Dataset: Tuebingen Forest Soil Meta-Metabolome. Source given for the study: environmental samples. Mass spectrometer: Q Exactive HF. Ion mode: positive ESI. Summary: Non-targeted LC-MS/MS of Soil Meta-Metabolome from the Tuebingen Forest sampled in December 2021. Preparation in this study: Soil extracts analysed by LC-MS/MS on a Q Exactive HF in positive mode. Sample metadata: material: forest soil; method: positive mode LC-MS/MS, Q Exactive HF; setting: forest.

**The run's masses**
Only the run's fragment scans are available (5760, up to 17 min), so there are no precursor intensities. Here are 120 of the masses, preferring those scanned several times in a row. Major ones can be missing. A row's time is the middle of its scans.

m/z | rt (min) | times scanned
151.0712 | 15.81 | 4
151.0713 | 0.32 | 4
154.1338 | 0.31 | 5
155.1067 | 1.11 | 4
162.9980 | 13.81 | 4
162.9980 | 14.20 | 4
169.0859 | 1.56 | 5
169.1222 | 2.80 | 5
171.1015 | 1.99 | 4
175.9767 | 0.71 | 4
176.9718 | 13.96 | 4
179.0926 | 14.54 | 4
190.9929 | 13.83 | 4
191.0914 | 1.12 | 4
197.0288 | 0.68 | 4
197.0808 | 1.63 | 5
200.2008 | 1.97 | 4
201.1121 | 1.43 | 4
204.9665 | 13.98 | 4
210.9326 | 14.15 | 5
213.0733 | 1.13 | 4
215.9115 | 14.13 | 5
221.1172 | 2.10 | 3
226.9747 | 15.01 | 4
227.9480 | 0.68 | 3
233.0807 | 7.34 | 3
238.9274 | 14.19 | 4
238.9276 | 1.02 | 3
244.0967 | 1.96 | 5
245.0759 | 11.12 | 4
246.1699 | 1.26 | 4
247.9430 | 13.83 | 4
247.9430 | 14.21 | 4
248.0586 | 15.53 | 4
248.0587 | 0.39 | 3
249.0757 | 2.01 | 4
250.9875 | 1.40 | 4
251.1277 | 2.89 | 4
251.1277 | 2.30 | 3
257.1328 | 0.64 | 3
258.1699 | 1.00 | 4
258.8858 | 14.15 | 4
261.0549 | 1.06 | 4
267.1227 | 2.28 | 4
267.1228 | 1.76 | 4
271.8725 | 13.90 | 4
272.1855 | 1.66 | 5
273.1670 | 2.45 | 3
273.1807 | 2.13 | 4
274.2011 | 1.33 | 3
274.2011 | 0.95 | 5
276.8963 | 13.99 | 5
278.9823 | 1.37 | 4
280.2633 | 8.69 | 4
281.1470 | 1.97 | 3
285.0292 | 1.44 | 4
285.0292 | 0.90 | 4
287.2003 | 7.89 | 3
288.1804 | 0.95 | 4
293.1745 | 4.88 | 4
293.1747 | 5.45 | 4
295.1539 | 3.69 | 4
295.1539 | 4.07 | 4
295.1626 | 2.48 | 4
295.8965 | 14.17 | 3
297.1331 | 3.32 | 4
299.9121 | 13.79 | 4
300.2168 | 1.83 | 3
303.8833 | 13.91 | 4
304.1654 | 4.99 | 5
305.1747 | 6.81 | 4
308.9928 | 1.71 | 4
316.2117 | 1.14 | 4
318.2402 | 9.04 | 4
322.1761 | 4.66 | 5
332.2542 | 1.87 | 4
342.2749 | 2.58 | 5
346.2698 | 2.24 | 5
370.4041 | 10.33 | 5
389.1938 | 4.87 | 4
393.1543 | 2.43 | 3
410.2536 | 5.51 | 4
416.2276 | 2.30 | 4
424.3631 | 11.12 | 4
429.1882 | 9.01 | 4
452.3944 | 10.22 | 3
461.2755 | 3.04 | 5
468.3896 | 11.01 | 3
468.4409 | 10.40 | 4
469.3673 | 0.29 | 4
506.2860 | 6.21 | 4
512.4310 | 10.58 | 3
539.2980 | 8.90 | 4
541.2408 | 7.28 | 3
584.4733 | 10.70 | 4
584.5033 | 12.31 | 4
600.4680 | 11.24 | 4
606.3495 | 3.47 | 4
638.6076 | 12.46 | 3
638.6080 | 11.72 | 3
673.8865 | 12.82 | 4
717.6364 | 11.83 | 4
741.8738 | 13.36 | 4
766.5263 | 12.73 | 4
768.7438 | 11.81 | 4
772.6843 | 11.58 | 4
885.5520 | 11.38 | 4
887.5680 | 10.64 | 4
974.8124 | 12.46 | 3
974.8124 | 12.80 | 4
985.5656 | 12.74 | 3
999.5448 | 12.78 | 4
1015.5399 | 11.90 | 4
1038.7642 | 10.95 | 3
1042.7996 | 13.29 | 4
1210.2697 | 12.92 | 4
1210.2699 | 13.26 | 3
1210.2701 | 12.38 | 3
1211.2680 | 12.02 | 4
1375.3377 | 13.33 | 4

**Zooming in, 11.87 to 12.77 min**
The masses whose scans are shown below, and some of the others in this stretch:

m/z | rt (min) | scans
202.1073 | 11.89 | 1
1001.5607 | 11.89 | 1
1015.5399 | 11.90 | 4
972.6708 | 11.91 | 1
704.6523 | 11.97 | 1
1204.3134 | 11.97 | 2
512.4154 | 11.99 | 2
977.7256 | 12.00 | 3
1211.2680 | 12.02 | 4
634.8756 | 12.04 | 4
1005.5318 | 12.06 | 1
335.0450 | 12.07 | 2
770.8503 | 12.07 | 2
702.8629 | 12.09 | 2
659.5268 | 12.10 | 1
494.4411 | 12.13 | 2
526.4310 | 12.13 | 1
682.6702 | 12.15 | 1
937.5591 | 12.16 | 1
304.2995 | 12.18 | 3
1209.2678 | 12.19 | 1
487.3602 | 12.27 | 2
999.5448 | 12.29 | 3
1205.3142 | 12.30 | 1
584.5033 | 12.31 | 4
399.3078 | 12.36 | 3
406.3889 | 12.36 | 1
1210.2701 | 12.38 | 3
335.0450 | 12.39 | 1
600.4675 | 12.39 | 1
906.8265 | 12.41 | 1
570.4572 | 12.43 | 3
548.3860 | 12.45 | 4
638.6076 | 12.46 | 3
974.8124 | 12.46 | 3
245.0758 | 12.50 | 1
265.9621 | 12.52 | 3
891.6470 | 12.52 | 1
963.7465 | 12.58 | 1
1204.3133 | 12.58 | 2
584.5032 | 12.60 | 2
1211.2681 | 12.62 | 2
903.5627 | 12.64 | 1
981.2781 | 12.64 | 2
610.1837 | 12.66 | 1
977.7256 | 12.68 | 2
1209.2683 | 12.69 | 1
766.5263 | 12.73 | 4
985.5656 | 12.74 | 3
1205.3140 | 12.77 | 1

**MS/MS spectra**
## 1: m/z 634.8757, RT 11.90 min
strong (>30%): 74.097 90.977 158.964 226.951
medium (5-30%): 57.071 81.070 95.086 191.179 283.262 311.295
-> Likely salt cluster ion. This scan alone may not settle the call.

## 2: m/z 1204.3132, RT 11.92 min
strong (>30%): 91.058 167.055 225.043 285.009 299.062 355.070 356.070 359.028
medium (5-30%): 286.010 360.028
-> Likely siloxane background ion.

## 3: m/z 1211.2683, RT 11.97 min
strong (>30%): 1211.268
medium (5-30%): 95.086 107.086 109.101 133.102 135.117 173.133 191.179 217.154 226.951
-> Low-mass fragments fit 173.133 C13H17+, 135.117 C10H15+, 109.101 C8H13+, 107.086 C8H11+, 95.086 C7H11+.

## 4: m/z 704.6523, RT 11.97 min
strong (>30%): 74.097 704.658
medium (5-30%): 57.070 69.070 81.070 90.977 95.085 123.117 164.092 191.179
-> Lipid Cer 43:0;O3 (C43H87NO4, [M+Na]+); chains and positions are not fixed. Another ion of the same compound would help confirm this.
Peak formulas, by exact mass:
704.658 precursor
164.092 C6H14NO4+
123.117 C9H15+
95.085 C7H11+
81.070 C6H9+
74.097 C4H12N+
69.070 C5H9+
57.070 C4H9+

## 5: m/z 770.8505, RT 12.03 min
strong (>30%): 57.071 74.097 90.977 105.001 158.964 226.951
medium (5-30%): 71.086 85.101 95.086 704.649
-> Low-mass fragments fit 95.086 C7H11+, 85.101 C6H13+, 74.097 C4H12N+, 71.086 C5H11+, 57.071 C4H9+.

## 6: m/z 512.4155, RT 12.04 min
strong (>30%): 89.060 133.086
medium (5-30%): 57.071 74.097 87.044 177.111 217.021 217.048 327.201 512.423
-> The ion is C26H58NO8+. Likely class: Organooxygen compounds.
Peak formulas, by exact mass:
512.423 precursor
327.201 C14H31O8+
89.060 C4H9O2+
87.044 C4H7O2+
57.071 C4H9+

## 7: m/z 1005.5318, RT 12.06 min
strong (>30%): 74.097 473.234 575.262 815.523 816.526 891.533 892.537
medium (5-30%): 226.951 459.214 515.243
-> Low-mass fragments fit 74.097 C4H12N+.

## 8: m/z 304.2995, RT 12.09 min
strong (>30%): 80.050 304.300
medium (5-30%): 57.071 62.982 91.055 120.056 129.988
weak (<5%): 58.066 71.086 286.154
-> [M]+ of C21H38N; a weak lead is Cetylpyridinium, CCCCCCCCCCCCCCCC[n+]1ccccc1 or something close to it.
Peak formulas, by exact mass:
304.300 precursor
91.055 C7H7+
80.050 C5H6N+
71.086 C5H11+
58.066 C3H8N+
57.071 C4H9+

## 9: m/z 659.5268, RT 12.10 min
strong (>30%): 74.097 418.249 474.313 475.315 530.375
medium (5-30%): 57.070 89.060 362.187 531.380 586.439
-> Low-mass fragments fit 89.060 C4H9O2+, 74.097 C4H12N+, 57.070 C4H9+.

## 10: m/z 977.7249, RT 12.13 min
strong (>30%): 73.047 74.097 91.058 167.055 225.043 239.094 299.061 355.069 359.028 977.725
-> Likely siloxane background ion.

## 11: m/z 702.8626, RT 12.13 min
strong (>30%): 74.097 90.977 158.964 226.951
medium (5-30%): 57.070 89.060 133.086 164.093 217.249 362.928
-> Low-mass fragments fit 89.060 C4H9O2+, 74.097 C4H12N+, 57.070 C4H9+.

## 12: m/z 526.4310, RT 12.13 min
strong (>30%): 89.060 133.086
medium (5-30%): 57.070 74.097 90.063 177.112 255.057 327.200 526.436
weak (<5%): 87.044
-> Ion formula probably C27H60NO8+. Likely class: Organooxygen compounds.
Chance of each structure for C27H56O8 [M+NH4]+:
CCCCCCCCCCCCCOCCOCCOCCOCCOCCOCCOCCO, p=24%
CC(C)CCCCCCCCCCOCCOCCOCCOCCOCCOCCOCCO, p=3%
CCCCCCCCCCCC(C)OCCOCCOCCOCCOCCOCCOCCO (in silico), p=3%
something else, p=70%
Peak formulas, by exact mass:
526.436 precursor
57.070 C4H9+

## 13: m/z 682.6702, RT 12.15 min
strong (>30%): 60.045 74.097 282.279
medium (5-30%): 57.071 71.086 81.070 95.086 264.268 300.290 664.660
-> C43H88NO4+; most likely C43H87NO4 as [M+H]+. No structure assigned. Likely class: Sphingolipids.
Peak formulas, by exact mass:
664.660 C43H86NO3+
300.290 C18H38NO2+
264.268 C18H34N+
95.086 C7H11+
81.070 C6H9+
74.097 C4H12N+
71.086 C5H11+
60.045 C2H6NO+
57.071 C4H9+

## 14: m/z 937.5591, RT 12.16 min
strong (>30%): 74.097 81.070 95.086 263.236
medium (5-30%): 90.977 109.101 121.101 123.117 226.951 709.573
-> Low-mass fragments fit 123.117 C9H15+, 109.101 C8H13+, 95.086 C7H11+, 81.070 C6H9+, 74.097 C4H12N+.

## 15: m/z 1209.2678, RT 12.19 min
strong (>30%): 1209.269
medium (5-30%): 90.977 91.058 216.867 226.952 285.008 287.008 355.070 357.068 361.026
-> Unassigned.

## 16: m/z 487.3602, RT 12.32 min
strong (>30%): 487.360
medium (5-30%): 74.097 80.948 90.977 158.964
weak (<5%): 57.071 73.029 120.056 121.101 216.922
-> The ion is C25H52NaO7+. Another ion of the same compound would help confirm this.

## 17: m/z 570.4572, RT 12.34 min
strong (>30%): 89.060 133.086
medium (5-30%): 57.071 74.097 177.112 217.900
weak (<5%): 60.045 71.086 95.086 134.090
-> Ion formula probably C29H64NO9+.
Chance of each structure for C29H60O9 [M+NH4]+:
CCCCCCCCCCCCCOCCOCCOCCOCCOCCOCCOCCOCCO, p=19%
something else, p=81%
Peak formulas, by exact mass:
177.112 C8H17O4+
95.086 C7H11+
89.060 C4H9O2+
57.071 C4H9+

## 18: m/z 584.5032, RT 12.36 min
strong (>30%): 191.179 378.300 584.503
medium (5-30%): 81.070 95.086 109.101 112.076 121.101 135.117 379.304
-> Ion formula probably C38H66NO3+. Another ion of the same compound would help confirm this.
Peak formulas, by exact mass:
584.503 precursor
191.179 C14H23+
135.117 C10H15+
112.076 C6H10NO+
109.101 C8H13+
95.086 C7H11+
81.070 C6H9+

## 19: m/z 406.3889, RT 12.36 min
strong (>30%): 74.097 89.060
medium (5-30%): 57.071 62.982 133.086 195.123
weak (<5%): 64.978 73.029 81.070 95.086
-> Ion formula probably C23H52NO4+.
Peak formulas, by exact mass:
95.086 C7H11+
81.070 C6H9+
57.071 C4H9+

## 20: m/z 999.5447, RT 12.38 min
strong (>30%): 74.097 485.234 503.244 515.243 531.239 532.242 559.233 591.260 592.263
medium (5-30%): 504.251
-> Low-mass fragments fit 74.097 C4H12N+.

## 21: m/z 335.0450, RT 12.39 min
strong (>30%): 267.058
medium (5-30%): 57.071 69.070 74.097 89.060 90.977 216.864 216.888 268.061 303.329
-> Low-mass fragments fit 89.060 C4H9O2+, 74.097 C4H12N+, 69.070 C5H9+.

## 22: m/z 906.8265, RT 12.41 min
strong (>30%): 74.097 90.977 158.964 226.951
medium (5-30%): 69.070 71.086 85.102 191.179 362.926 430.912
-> Low-mass fragments fit 85.102 C6H13+, 74.097 C4H12N+, 71.086 C5H11+, 69.070 C5H9+.

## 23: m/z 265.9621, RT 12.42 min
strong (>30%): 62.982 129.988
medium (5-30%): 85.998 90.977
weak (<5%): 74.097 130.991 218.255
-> Likely inorganic or metal-containing ion.

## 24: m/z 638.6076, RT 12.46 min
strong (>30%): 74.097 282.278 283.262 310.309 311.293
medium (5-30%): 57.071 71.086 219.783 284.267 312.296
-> The ion is C40H80NO4+. This scan alone may not settle the call.

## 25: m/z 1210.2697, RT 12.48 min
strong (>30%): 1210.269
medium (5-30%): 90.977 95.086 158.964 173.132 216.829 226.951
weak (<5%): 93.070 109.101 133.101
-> Low-mass fragments fit 109.101 C8H13+, 95.086 C7H11+, 93.070 C7H9+.

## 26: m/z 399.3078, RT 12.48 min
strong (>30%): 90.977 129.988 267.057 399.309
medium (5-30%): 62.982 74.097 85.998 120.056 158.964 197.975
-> Low-mass fragments fit 120.056 C6H6N3+, 74.097 C4H12N+.

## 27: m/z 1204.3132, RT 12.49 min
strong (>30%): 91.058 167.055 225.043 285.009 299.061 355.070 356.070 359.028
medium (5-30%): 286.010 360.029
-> Likely siloxane background ion.

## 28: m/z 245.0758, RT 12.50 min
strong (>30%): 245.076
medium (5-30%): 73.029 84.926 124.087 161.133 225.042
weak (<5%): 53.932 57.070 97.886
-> Low-mass fragments fit 124.087 C6H10N3+, 73.029 C3H5O2+, 57.070 C4H9+.

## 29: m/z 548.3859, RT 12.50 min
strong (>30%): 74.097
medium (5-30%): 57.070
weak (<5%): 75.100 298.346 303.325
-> Low-mass fragments fit 74.097 C4H12N+, 57.070 C4H9+.

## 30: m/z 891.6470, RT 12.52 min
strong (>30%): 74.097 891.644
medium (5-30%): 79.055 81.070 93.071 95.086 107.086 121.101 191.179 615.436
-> Low-mass fragments fit 107.086 C8H11+, 95.086 C7H11+, 93.071 C7H9+, 81.070 C6H9+, 79.055 C6H7+, 74.097 C4H12N+.

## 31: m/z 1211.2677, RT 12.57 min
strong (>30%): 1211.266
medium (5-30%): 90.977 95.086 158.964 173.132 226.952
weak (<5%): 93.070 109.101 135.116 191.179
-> Low-mass fragments fit 109.101 C8H13+, 95.086 C7H11+, 93.070 C7H9+.

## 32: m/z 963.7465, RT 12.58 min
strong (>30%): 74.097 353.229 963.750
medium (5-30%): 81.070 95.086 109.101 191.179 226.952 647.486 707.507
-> Ion formula probably C52H103N2O13+. Another ion of the same compound would help confirm this.
Peak formulas, by exact mass:
963.750 precursor
707.507 C36H71N2O11+
647.486 C34H67N2O9+
353.229 C15H33N2O7+
191.179 C14H23+
109.101 C8H13+
95.086 C7H11+
81.070 C6H9+
74.097 C4H12N+

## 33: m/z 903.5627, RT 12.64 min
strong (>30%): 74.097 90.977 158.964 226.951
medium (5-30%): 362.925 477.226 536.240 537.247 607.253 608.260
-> Ion formula probably C55H75N4O7+. This spectrum alone may not be enough to confirm it.

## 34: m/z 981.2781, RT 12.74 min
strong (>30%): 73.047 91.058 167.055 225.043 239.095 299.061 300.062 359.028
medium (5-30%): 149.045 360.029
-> Likely siloxane background ion.

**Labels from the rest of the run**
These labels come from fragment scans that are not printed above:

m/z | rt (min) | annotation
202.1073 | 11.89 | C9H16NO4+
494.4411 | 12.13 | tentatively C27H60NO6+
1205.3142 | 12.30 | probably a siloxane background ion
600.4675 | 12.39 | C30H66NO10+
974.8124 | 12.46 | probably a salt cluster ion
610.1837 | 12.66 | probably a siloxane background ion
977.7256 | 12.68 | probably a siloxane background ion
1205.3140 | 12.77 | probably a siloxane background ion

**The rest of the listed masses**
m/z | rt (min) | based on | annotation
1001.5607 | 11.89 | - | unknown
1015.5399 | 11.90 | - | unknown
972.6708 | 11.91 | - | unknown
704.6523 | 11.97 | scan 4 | likely Cer 43:0;O3, C43H87NO4 [M+Na]+
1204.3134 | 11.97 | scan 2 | probably a siloxane background ion
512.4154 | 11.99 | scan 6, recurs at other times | C26H58NO8+ (perhaps background, or a peak's tail)
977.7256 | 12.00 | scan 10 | probably a siloxane background ion
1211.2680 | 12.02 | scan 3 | unknown
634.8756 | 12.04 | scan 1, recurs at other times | probably a salt cluster ion (perhaps background, or a peak's tail)
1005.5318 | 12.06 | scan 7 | unknown
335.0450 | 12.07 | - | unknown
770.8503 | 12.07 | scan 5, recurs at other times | unknown (perhaps background, or a peak's tail)
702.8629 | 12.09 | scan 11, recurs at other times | unknown (perhaps background, or a peak's tail)
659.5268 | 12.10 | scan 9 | unknown
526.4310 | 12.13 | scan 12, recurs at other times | tentatively C27H60NO8+ (perhaps background, or a peak's tail)
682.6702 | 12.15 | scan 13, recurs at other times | probably C43H87NO4 [M+H]+ (perhaps background, or a peak's tail)
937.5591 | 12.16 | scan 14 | unknown
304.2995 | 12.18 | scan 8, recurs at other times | tentatively Cetylpyridinium or an isomer, C21H38N [M]+, usually a lab contaminant (perhaps background, or a peak's tail)
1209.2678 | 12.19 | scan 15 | unknown
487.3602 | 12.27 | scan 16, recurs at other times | probably C25H52NaO7+ (perhaps background, or a peak's tail)
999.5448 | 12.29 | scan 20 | unknown
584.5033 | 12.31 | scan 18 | tentatively C38H66NO3+
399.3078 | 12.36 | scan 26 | unknown
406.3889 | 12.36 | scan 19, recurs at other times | tentatively C23H52NO4+ (perhaps background, or a peak's tail)
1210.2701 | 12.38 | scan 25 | unknown
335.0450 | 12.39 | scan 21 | unknown
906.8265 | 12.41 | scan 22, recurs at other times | unknown (perhaps background, or a peak's tail)
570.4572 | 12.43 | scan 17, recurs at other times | tentatively C29H64NO9+ (perhaps background, or a peak's tail)
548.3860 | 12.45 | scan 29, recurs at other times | unknown (perhaps background, or a peak's tail)
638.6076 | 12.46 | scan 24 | probably C40H80NO4+
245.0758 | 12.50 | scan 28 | unknown
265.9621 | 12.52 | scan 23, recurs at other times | probably an inorganic or metal-containing ion (perhaps background, or a peak's tail)
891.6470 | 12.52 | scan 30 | unknown
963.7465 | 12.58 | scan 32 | tentatively C52H103N2O13+
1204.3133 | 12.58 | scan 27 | probably a siloxane background ion
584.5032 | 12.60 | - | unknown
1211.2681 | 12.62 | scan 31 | unknown
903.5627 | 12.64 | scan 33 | tentatively C55H75N4O7+
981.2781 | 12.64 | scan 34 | probably a siloxane background ion
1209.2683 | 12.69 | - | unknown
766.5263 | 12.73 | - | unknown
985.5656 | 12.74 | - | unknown